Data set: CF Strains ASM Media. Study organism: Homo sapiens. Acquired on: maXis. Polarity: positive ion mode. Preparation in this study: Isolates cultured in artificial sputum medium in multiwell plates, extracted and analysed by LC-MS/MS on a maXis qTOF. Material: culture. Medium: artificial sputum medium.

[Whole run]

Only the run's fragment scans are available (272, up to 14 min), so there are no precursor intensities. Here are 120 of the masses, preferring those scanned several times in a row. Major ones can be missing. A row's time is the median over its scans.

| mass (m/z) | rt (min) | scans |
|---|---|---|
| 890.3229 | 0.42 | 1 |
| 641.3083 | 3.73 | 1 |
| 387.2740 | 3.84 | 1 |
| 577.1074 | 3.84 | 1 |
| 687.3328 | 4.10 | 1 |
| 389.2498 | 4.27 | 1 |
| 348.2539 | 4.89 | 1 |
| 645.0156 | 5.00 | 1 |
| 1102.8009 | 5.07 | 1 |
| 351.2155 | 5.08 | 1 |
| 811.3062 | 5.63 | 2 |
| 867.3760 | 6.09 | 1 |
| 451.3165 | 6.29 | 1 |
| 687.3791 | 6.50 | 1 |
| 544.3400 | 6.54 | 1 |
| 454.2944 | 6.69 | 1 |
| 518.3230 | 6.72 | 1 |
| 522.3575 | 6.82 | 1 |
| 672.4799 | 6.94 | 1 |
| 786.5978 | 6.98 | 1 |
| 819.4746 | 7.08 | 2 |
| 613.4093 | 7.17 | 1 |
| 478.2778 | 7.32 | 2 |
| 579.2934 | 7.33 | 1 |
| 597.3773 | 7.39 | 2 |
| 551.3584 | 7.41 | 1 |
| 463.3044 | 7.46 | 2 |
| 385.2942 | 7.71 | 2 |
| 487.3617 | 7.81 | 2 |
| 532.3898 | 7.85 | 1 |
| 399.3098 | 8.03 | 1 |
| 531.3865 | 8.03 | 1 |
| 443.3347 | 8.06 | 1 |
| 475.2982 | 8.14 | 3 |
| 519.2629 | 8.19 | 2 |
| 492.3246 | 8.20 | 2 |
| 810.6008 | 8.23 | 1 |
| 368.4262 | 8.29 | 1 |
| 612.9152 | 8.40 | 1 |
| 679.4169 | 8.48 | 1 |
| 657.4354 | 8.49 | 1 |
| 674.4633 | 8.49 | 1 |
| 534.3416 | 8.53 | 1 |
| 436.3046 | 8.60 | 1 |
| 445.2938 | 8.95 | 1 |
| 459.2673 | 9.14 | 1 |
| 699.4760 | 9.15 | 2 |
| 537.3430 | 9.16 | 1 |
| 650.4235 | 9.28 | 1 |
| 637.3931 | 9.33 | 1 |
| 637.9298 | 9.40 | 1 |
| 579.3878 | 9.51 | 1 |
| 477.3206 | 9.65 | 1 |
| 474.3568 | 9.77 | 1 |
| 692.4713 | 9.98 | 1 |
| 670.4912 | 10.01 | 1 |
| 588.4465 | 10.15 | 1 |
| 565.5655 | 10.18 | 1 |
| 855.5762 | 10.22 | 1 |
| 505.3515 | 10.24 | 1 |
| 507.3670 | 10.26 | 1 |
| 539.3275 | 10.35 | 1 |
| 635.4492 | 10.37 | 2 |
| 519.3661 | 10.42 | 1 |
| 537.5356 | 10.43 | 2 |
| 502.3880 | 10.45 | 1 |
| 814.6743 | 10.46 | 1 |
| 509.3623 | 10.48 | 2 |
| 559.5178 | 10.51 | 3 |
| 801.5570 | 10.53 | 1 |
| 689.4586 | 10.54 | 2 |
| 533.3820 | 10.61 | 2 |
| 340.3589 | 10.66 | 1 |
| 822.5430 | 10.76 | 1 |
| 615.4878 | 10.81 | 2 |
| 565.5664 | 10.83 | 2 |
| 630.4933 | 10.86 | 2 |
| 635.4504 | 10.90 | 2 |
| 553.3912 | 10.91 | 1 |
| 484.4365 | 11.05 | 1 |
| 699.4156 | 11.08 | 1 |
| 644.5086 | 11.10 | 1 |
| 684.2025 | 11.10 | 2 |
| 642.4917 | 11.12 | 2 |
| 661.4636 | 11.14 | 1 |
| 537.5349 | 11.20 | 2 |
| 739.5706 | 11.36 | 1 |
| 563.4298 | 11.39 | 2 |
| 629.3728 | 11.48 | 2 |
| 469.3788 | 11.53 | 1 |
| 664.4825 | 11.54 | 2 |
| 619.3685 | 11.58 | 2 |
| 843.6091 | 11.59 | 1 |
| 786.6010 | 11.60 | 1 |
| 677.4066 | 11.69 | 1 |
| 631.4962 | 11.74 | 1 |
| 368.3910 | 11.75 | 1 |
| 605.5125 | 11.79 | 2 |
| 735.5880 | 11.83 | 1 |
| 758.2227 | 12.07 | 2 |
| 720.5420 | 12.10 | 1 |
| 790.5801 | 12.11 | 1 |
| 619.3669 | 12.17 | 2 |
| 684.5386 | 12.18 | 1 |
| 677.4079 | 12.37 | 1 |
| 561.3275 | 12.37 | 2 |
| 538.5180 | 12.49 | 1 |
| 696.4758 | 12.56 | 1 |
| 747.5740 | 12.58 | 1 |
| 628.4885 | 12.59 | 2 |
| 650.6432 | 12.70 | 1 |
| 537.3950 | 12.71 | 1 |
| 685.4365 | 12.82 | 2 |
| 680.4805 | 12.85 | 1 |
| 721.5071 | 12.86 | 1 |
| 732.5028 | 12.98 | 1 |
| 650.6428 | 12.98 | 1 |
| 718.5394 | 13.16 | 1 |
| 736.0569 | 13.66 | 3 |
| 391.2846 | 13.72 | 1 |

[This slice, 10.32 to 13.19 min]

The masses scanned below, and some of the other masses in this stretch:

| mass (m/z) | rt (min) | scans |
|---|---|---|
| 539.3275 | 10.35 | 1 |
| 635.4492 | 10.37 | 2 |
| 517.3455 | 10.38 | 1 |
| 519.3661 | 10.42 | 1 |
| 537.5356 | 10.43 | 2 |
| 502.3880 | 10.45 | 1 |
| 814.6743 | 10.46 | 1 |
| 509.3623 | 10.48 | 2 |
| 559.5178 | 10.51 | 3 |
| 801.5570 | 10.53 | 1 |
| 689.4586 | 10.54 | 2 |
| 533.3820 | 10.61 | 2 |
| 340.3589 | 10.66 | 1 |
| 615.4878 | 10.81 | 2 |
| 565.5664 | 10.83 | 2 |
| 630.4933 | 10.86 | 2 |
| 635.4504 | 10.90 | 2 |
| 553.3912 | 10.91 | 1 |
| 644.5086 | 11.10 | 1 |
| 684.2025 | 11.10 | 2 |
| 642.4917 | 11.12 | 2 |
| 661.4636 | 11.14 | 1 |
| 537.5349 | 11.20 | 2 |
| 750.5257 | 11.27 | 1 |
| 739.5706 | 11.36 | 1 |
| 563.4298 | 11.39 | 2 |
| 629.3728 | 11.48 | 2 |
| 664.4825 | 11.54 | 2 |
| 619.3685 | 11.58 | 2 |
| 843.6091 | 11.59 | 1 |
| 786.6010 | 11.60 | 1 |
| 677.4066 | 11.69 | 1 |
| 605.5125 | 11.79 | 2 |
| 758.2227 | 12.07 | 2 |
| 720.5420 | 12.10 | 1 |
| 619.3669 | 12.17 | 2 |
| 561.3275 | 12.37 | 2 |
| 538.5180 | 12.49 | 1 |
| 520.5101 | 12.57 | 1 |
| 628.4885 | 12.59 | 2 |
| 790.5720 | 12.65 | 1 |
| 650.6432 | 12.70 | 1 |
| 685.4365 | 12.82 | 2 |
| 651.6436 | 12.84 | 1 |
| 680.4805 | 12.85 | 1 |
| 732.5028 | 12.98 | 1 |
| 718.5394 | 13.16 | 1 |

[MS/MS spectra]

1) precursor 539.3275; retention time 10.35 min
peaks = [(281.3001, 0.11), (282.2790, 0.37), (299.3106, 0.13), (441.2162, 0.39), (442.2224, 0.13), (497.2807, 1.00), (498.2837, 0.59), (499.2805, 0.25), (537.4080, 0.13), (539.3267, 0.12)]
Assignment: Ion formula probably C31H49NaO4P+. Another ion of the same compound would help confirm this. Estimated probability 0.71.
Peaks: 441.2162 = C24H35NaO4P+ (C7H14 lost) | 497.2807 = C28H43NaO4P+ (C3H6 lost) | 539.3267 = C31H49NaO4P+ precursor

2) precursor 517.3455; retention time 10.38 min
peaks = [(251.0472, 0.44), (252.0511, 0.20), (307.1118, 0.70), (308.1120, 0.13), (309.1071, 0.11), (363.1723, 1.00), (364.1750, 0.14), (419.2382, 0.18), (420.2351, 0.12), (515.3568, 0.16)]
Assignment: Ion C31H50O4P+, likely [M+H]+ of C31H49O4P; structure open. Estimated probability 0.90. Likely class: Organic phosphoric acids and derivatives.
Peaks: 307.1118 = C16H20O4P+ | 363.1723 = C20H28O4P+ | 419.2382 = C24H36O4P+ (C7H14 lost)
Candidates for C31H49O4P [M+H]+, with the chance of each: 0.14 CC(C)OP(=O)(Oc1ccc(C(C)(C)C)cc1C(C)(C)C)Oc1ccc(C(C)(C)C)cc1C(C)(C)C (in silico) | 0.06 CCCOP(=O)(Oc1ccc(C(C)(C)C)cc1C(C)(C)C)Oc1ccc(C(C)(C)C)cc1C(C)(C)C (in silico) | 0.80 other

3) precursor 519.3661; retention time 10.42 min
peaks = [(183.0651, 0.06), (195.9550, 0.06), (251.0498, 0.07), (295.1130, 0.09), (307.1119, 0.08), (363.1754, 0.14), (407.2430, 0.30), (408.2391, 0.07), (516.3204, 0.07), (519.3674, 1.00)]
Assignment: Ion formula probably C29H52NaO6+.

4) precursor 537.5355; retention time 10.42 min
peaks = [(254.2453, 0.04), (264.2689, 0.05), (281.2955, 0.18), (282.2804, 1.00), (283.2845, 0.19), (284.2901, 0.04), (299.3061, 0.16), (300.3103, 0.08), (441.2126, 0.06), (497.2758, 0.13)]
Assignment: [M+H]+ of C34H68N2O2; a weak lead is N-[2-(hexadecanoylamino)ethyl]hexadecanamide, CCCCCCCCCCCCCCCC(=O)NCCNC(=O)CCCCCCCCCCCCCCC or something close to it. A better scan would help confirm this. Estimated probability 0.56.
Peaks: 264.2689 = C18H34N+ | 281.2955 = C18H37N2+ | 282.2804 = C18H36NO+ | 299.3061 = C18H39N2O+

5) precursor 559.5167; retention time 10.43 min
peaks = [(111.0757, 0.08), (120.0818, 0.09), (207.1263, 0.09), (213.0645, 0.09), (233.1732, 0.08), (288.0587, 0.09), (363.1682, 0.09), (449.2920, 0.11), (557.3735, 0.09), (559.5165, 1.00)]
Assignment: Appears at about the same time as scan 4, and the two masses fit one molecule, C34H68N2O2, as [M+H]+ there and [M+Na]+ here. That would make the ion C34H68N2NaO2+.

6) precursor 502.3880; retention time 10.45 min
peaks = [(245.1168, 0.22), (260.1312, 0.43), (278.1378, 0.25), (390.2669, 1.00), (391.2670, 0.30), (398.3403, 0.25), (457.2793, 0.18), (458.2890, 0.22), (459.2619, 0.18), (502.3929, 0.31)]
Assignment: Unassigned.

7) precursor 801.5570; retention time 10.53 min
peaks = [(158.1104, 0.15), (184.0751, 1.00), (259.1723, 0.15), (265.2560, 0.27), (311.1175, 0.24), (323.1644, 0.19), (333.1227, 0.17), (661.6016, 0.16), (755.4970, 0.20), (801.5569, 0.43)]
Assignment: No confident match or formula.

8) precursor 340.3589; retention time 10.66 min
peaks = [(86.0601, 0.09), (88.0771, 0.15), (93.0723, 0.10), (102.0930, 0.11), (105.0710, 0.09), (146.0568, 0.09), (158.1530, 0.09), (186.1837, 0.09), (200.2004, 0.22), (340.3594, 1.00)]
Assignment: Ion formula probably C22H46NO+. A better scan would help confirm this.

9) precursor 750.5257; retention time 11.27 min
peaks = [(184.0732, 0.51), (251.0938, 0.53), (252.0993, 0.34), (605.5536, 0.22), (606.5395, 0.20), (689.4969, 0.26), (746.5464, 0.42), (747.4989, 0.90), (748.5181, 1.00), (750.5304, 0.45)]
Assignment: Tentative formulas, best first: C39H77NO10P+ 0.12.

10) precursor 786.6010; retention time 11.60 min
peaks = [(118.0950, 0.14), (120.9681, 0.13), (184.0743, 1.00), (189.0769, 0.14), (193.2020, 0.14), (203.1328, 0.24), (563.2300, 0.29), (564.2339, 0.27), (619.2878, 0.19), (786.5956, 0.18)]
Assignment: Lipid: PC 36:2 (C44H84NO8P, [M+H]+).
Peaks: 120.9681 = C2H2O4P+ | 189.0769 = C8H13O5+ | 786.5956 = C44H85NO8P+ precursor

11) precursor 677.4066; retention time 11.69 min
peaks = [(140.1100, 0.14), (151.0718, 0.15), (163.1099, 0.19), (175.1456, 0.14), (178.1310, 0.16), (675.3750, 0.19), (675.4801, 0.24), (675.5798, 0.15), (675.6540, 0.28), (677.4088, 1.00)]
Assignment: No annotation.

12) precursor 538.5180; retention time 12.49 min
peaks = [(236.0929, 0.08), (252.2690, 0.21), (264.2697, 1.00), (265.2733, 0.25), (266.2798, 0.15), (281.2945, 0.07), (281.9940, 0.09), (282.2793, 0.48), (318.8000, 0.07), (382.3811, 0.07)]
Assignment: ceramide; Cer 18:1;O2/16:0; C34H67NO3; [M+H]+.
Peaks: 252.2690 = C17H34N+ | 264.2697 = C18H34N+ | 282.2793 = C18H36NO+

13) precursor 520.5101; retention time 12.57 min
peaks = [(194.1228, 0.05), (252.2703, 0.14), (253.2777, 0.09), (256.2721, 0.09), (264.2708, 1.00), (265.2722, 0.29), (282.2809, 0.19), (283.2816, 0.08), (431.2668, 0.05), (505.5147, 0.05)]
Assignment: Level 3: Cer 18:1;O2/16:0 | C34H67NO3 | [M+H-H2O]+.
Peaks: 252.2703 = C17H34N+ | 264.2708 = C18H34N+ | 282.2809 = C18H36NO+

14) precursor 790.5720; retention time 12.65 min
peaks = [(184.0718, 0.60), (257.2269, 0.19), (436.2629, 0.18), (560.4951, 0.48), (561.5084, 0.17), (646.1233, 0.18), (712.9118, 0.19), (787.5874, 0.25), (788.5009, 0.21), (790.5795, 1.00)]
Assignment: [M+H]+ of PC O-38:7, C46H80NO7P (rule-based lipid annotation).
Peaks: 184.0718 = C5H15NO4P+ | 257.2269 = C19H29+ | 436.2629 = C24H39NO4P+ | 790.5795 = C46H81NO7P+ precursor

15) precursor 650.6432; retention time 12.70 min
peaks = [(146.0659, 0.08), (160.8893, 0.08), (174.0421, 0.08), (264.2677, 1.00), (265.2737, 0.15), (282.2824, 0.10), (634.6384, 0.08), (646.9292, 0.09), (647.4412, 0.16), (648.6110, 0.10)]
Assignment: Lipid: Cer 18:1;O2/24:0 (C42H83NO3, [M+H]+).
Peaks: 264.2677 = C18H34N+

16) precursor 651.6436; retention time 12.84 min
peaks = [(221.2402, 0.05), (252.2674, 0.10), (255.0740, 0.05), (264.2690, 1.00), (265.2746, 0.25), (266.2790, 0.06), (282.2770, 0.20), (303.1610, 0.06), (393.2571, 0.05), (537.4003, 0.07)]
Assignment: Tentative formulas, best first: C41H83N2O3+ 0.28.

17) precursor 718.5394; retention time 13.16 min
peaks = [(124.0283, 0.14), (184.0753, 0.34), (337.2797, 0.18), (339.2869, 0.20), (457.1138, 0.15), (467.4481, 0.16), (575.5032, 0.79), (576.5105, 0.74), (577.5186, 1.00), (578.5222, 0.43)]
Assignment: Composition C39H77NO8P+; not identified further. Estimated probability 0.91. Likely class: Glycerophospholipids.
Peaks: 184.0753 = C12H10NO+ | 339.2869 = C21H39O3+ | 467.4481 = C30H59O3+ | 575.5032 = C37H67O4+ | 576.5105 = C33H71NO4P+ | 577.5186 = C37H69O4+

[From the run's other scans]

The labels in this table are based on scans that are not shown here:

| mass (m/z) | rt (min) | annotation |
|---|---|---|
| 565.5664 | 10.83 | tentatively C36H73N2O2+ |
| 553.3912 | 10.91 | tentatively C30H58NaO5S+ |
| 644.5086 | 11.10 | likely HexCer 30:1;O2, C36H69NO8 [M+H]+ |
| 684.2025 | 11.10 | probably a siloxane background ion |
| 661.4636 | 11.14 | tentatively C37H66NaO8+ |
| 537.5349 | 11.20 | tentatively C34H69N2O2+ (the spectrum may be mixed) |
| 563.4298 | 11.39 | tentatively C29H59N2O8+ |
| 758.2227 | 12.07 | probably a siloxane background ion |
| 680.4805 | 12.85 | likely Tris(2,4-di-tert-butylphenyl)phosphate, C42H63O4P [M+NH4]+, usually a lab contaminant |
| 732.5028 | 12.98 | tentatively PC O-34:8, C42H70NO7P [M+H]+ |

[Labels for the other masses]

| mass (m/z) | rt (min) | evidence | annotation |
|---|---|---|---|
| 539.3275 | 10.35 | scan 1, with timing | probably [M+Na]+ of the molecule that gives 517.3455 (C31H49O4P) |
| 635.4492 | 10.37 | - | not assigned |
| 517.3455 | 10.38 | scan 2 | probably C31H49O4P [M+H]+ |
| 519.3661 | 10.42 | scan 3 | tentatively C29H52NaO6+ |
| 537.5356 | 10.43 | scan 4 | tentatively N-[2-(hexadecanoylamino)ethyl]hexadecanamide or an isomer, C34H68N2O2 [M+H]+, usually a lab contaminant |
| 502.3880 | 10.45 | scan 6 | not assigned |
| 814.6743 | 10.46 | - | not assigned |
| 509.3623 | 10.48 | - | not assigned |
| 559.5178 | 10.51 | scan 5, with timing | probably [M+Na]+ of the molecule that gives 537.5356 (tentatively N-[2-(hexadecanoylamino)ethyl]hexadecanamide or an isomer), usually a lab contaminant |
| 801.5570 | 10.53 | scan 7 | not assigned |
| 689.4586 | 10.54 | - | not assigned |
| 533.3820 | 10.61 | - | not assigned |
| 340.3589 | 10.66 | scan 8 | tentatively C22H46NO+ |
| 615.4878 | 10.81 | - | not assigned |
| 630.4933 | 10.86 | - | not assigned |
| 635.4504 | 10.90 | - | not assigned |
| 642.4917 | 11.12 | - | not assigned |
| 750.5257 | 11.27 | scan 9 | not assigned |
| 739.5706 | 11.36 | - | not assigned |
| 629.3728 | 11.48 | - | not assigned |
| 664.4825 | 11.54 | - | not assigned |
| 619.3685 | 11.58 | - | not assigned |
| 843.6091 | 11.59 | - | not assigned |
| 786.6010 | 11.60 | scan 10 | PC 36:2, C44H84NO8P [M+H]+ |
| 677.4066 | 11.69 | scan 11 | not assigned |
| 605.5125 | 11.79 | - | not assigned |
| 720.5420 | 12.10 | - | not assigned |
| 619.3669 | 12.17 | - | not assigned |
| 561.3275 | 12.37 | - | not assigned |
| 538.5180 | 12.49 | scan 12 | Cer 18:1;O2/16:0, C34H67NO3 [M+H]+ |
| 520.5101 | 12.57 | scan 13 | Cer 18:1;O2/16:0, C34H67NO3 [M+H-H2O]+ |
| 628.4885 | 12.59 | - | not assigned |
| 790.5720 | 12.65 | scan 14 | PC O-38:7, C46H80NO7P [M+H]+ |
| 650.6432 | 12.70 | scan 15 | Cer 18:1;O2/24:0, C42H83NO3 [M+H]+ |
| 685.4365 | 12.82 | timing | probably [M+Na]+ of the molecule that gives 680.4805 (likely Tris(2,4-di-tert-butylphenyl)phosphate), usually a lab contaminant |
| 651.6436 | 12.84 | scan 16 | not assigned |
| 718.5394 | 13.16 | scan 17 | C39H77NO8P+ |

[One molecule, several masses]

- At 10.38 min, 2 masses probably come from one molecule, C31H49O4P: 517.3455 [M+H]+ and 539.3275 [M+Na]+.
- At 10.43 min, 2 masses probably come from one molecule, tentatively N-[2-(hexadecanoylamino)ethyl]hexadecanamide or an isomer (C34H68N2O2), usually a lab contaminant: 537.5356 [M+H]+ and 559.5178 [M+Na]+.
- At 12.85 min, 2 masses probably come from one molecule, likely Tris(2,4-di-tert-butylphenyl)phosphate (C42H63O4P), usually a lab contaminant: 680.4805 [M+NH4]+ and 685.4365 [M+Na]+.